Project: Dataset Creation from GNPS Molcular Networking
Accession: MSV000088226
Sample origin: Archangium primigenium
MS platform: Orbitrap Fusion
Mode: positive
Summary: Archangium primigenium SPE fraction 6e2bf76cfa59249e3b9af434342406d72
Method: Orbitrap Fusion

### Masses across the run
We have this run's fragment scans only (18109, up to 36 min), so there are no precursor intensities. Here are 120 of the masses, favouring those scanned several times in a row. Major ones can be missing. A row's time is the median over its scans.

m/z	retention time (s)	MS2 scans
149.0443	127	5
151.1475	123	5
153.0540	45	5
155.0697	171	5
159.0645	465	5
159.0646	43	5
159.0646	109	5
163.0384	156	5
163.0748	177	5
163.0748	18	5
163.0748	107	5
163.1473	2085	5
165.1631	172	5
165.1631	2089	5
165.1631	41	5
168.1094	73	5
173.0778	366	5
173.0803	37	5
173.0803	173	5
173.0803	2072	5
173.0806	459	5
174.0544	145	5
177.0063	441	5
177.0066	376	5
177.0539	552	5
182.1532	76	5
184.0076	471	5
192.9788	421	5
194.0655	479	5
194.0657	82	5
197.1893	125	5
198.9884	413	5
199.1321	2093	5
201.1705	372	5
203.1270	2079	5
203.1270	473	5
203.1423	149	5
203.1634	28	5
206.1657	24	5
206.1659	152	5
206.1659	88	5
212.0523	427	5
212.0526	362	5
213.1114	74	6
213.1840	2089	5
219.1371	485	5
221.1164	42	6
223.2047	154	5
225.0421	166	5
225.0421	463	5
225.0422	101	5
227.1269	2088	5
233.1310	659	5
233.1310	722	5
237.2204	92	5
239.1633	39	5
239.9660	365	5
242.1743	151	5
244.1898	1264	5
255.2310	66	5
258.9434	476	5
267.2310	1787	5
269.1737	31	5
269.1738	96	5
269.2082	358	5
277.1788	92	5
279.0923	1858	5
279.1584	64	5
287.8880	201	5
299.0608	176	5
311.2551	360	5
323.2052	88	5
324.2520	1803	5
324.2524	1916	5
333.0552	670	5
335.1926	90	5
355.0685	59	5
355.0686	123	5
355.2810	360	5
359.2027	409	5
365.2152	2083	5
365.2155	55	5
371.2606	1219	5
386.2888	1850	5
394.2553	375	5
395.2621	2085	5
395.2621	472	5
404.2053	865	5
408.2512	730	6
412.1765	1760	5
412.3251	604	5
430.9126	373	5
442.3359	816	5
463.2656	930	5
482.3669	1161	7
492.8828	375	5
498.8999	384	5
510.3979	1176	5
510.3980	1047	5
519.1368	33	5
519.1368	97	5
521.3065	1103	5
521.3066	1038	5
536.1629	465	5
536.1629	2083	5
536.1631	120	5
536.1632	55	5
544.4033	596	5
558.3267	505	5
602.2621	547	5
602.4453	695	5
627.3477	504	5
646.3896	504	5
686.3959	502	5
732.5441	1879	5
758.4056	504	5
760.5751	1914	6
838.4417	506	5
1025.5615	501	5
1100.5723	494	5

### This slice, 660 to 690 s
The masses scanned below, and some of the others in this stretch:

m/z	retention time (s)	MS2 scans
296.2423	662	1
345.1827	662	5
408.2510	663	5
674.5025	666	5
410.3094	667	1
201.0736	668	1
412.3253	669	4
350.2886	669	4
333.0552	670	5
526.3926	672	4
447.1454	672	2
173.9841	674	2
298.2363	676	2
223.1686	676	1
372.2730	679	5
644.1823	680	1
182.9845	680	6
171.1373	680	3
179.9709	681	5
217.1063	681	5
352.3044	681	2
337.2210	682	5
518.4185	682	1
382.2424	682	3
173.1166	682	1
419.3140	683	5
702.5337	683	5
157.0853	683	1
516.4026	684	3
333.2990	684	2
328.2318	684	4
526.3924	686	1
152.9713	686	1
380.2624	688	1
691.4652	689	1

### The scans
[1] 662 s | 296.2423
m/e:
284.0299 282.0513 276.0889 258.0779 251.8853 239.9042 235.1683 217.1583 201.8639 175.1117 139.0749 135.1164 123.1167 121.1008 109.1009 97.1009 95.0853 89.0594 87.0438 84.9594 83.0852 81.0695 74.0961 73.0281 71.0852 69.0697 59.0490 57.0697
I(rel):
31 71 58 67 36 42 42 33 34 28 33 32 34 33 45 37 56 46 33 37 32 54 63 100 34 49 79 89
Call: Best ion formula, uncertain: C14H34NO5+. The call may need more than this one scan. Confidence 0.59.

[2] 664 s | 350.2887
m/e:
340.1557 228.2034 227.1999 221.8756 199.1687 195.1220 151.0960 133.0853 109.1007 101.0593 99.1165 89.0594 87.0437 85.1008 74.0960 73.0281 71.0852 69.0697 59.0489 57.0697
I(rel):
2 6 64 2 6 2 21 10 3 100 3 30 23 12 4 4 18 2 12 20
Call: Ion C18H40NO5+, likely [M+NH4]+ of C18H36O5; structure open. Confidence 0.91.
Ranked candidates for C18H36O5 [M+NH4]+: 23% 2-[2-(2-hydroxyethoxy)ethoxy]ethyl dodecanoate, CCCCCCCCCCCC(=O)OCCOCCOCCO; 77% none of these

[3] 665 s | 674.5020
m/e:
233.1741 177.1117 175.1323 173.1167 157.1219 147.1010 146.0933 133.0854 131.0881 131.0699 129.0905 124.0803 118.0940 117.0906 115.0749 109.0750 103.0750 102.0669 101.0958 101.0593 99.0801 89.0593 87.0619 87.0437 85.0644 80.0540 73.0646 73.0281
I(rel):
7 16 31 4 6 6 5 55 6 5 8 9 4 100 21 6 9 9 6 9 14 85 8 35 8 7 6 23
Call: Ion C33H72NO12+, likely [M+NH4]+ of C33H68O12; structure open. Confidence 0.90. Likely class: Organooxygen compounds.

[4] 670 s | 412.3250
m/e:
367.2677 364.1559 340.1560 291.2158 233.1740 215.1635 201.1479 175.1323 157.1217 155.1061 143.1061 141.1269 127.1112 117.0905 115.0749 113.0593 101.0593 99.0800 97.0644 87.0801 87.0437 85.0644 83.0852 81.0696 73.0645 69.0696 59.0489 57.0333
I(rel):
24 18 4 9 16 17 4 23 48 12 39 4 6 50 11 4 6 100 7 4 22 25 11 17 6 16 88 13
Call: Ion C20H46NO7+, likely [M+NH4]+ of C20H42O7; structure open. Confidence 0.90.

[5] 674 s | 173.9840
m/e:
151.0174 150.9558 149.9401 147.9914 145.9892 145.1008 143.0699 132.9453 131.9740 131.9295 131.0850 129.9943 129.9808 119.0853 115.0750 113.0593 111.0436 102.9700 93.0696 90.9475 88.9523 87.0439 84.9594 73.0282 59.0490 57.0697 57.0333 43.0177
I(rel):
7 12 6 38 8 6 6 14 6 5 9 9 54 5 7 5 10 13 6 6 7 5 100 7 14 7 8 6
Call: Fragments with one fitting formula: 43.0177 C2H3O+. Formula: undetermined. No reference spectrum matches.

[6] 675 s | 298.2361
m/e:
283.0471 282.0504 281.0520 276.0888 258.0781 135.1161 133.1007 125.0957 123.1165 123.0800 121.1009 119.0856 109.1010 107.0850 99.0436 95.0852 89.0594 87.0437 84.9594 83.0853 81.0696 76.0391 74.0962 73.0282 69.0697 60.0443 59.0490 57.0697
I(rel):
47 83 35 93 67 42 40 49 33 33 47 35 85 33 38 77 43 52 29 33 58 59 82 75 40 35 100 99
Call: The ion is C17H32NO3+. Confidence 0.97.

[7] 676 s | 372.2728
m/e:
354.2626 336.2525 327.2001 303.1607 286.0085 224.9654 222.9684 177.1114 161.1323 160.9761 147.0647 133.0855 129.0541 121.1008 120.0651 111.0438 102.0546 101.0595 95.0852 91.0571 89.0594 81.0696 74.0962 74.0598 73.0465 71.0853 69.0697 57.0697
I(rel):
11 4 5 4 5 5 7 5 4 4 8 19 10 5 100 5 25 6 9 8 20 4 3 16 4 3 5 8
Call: Ion C20H38NO5+, likely [M+H]+ of C20H37NO5; structure open. Confidence 0.97.

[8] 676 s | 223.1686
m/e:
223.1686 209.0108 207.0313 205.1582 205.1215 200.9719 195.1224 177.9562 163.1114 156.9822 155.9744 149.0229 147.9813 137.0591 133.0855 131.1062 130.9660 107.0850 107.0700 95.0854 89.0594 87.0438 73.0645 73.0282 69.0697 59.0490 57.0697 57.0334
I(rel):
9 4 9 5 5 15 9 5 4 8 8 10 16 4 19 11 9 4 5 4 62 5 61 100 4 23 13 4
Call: Ion C14H23O2+, likely [M+H]+ of C14H22O2; structure open. Confidence 0.97.

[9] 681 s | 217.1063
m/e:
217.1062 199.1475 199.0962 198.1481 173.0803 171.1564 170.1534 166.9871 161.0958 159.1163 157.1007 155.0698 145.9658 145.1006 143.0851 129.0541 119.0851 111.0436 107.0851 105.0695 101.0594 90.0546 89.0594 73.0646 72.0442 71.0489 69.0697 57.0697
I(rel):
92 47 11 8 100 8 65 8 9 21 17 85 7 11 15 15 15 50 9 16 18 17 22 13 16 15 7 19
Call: Neutral losses: H2O to 199.0962, C6H10O4 to 71.0489. Best ion formula, uncertain: C10H17O5+. Confidence 0.71.
Ranked candidates for C10H16O5 [M+H]+: 10% Lactone G (AA-DEG), O=C1CCCCC(=O)OCCOCCO1; 90% none of these

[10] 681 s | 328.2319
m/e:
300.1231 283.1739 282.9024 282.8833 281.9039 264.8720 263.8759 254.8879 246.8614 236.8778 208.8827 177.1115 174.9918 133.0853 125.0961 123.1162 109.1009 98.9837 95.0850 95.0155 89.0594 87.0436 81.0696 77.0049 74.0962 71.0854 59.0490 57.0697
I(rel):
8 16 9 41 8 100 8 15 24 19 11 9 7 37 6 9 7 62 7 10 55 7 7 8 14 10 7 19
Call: Neutral losses: C2H7N to 283.1739. Best ion formula, uncertain: C14H34NO7+. Much of the strong signal is not assigned to this ion.

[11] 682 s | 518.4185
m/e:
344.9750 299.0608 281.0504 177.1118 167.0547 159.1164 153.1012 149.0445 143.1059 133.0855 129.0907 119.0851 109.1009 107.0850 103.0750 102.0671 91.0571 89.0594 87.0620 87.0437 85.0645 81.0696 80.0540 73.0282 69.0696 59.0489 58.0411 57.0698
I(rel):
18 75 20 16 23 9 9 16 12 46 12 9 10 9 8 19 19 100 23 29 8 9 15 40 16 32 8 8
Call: Fragments with one fitting formula: 89.0594 C4H9O2+, 87.0437 C4H7O2+, 73.0282 C3H5O2+, 69.0696 C5H9+, 59.0489 C3H7O+. Often a marker: 89.0594 (polyethylene glycol unit); isomers are possible. Formula: undetermined. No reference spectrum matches.

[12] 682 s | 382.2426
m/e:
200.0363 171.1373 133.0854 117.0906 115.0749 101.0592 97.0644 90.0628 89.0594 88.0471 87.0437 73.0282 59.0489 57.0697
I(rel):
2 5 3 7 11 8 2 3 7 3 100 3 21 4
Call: The ion is C17H36NO8+. This scan alone may not settle the call. Confidence 0.95.

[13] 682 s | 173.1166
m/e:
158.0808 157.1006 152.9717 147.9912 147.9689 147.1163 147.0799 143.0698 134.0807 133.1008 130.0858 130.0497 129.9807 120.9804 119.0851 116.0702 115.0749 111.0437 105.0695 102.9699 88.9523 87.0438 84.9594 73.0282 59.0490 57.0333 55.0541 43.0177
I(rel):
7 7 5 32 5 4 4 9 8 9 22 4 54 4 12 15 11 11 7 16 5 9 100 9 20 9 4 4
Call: Neutral losses: 3 H2O to 119.0851. Best ion formula, uncertain: C9H17O3+. Much of the strong signal is not assigned to this ion.

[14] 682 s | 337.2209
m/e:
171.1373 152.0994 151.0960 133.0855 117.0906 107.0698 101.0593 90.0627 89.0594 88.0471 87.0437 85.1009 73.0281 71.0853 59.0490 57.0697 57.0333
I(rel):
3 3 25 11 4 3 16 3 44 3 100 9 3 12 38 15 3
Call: Ion C16H33O7+, likely [M+H]+ of C16H32O7; structure open. Confidence 0.88.

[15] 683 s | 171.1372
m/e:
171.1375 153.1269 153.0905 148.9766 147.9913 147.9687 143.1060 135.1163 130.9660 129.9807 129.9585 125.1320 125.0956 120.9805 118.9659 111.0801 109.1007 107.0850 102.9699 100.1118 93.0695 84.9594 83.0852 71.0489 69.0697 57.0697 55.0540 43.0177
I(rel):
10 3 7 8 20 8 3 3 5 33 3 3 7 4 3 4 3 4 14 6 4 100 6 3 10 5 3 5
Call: Ion C10H19O2+, likely [M+H]+ of C10H18O2; structure open. Much of the strong signal is not assigned to this ion.

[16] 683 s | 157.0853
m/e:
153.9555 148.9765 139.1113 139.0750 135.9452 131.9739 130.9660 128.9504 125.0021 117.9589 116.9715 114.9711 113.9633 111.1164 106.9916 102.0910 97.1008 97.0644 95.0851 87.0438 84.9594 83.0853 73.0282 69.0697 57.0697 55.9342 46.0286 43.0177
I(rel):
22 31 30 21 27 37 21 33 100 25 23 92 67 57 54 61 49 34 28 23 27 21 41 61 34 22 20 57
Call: Neutral losses: H2O to 139.0750, C2H4O2 to 97.0644, C2H2O3 to 83.0853. Ion C8H13O3+, likely [M+H]+ of C8H12O3; structure open. Much of the strong signal is not assigned to this ion.

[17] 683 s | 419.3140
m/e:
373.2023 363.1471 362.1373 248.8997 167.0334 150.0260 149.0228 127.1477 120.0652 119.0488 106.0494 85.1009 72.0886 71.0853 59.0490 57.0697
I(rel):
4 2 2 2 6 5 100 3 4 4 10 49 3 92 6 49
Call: Fragments with one fitting formula: 85.1009 C6H13+, 71.0853 C5H11+, 59.0490 C3H7O+, 57.0697 C4H9+. Formula candidates: C26H43O4+, score 0.66. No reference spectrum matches. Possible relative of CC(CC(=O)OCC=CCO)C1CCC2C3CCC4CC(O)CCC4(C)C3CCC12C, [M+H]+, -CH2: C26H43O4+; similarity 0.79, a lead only.

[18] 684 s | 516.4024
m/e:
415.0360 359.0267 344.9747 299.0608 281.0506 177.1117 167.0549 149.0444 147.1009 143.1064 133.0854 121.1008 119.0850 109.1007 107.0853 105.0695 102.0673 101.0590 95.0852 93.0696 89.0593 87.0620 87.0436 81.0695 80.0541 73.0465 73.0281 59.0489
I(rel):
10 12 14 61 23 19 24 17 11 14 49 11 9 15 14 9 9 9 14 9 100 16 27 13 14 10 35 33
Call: Fragments with one fitting formula: 109.1007 C8H13+, 89.0593 C4H9O2+, 87.0436 C4H7O2+, 73.0281 C3H5O2+, 59.0489 C3H7O+. Often a marker: 89.0593 (polyethylene glycol unit); isomers are possible. Formula: undetermined. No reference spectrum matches.

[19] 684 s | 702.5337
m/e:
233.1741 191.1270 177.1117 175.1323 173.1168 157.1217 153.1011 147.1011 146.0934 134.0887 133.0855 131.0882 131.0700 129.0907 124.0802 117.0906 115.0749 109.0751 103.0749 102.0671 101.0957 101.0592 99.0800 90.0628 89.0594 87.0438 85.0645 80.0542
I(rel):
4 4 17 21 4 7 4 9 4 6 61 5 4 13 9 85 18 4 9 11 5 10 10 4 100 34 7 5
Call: Ion C35H76NO12+, likely [M+NH4]+ of C35H72O12; structure open. Confidence 0.78.

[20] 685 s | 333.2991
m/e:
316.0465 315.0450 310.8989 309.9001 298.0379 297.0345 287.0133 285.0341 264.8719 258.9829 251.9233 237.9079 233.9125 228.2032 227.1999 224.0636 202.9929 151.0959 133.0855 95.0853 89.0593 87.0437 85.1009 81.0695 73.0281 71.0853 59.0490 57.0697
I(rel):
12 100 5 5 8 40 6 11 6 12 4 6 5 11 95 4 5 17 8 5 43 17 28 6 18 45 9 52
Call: Best ion formula, uncertain: C19H41O4+. Much of the strong signal is not assigned to this ion.

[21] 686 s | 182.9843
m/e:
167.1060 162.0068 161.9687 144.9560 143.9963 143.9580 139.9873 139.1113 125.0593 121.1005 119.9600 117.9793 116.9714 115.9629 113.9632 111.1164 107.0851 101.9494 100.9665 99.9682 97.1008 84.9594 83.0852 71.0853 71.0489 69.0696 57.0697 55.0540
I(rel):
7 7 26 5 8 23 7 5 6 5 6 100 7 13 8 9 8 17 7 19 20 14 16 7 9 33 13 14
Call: Formula: undetermined. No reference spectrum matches.

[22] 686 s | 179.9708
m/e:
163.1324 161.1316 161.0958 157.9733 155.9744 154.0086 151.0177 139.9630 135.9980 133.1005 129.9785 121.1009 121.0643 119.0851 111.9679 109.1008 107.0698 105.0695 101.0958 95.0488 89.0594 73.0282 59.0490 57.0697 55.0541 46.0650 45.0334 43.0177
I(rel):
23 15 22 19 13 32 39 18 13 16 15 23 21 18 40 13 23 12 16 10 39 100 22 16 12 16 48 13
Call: Fragments with one fitting formula: 43.0177 C2H3O+. Formula: undetermined. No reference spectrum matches.

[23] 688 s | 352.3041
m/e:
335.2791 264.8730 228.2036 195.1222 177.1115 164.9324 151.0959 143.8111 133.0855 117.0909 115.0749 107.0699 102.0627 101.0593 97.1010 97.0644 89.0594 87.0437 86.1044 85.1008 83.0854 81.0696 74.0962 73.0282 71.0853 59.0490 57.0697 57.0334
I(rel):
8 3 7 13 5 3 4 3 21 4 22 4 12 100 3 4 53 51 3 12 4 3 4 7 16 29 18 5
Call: [M+NH4]+ of C18H38O5; a weak lead is 2-[2-[2-(2-decoxyethoxy)ethoxy]ethoxy]ethanol, CCCCCCCCCCOCCOCCOCCOCCO or something close to it. Confidence 0.51. Likely class: Organooxygen compounds.

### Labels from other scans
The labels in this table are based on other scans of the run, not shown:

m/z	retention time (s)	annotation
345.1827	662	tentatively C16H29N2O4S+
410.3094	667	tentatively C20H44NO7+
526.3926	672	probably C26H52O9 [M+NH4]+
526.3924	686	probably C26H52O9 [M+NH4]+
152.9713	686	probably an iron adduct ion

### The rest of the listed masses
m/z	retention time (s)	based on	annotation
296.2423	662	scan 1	tentatively C14H34NO5+
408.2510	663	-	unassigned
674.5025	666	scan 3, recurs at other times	probably C33H68O12 [M+NH4]+ (perhaps background, or a peak's tail)
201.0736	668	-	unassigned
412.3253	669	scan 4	probably C20H42O7 [M+NH4]+
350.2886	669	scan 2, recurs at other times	probably C18H36O5 [M+NH4]+ (perhaps background, or a peak's tail)
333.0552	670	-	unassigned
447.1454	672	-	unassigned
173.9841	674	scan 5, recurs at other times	unassigned (perhaps background, or a peak's tail)
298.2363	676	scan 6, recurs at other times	C17H32NO3+ (perhaps background, or a peak's tail)
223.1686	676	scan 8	probably C14H22O2 [M+H]+
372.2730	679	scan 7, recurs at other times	probably C20H37NO5 [M+H]+ (perhaps background, or a peak's tail)
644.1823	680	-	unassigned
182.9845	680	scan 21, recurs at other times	unassigned (perhaps background, or a peak's tail)
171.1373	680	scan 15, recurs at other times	probably C10H18O2 [M+H]+ (the spectrum may be mixed) (perhaps background, or a peak's tail)
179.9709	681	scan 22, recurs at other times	unassigned (perhaps background, or a peak's tail)
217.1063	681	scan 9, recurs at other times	tentatively C10H17O5+ (perhaps background, or a peak's tail)
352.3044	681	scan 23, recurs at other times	tentatively 2-[2-[2-(2-decoxyethoxy)ethoxy]ethoxy]ethanol or an isomer, C18H38O5 [M+NH4]+, usually a lab contaminant (perhaps background, or a peak's tail)
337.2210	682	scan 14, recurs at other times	probably C16H32O7 [M+H]+ (perhaps background, or a peak's tail)
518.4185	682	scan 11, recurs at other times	unassigned (perhaps background, or a peak's tail)
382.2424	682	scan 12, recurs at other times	probably C17H36NO8+ (perhaps background, or a peak's tail)
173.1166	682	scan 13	tentatively C9H17O3+ (the spectrum may be mixed)
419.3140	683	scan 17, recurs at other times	unassigned (perhaps background, or a peak's tail)
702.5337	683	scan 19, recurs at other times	probably C35H72O12 [M+NH4]+ (perhaps background, or a peak's tail)
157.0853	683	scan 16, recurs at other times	probably C8H12O3 [M+H]+ (the spectrum may be mixed) (perhaps background, or a peak's tail)
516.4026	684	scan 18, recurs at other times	unassigned (perhaps background, or a peak's tail)
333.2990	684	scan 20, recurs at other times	tentatively C19H41O4+ (the spectrum may be mixed) (perhaps background, or a peak's tail)
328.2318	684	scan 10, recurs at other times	tentatively C14H34NO7+ (the spectrum may be mixed) (perhaps background, or a peak's tail)
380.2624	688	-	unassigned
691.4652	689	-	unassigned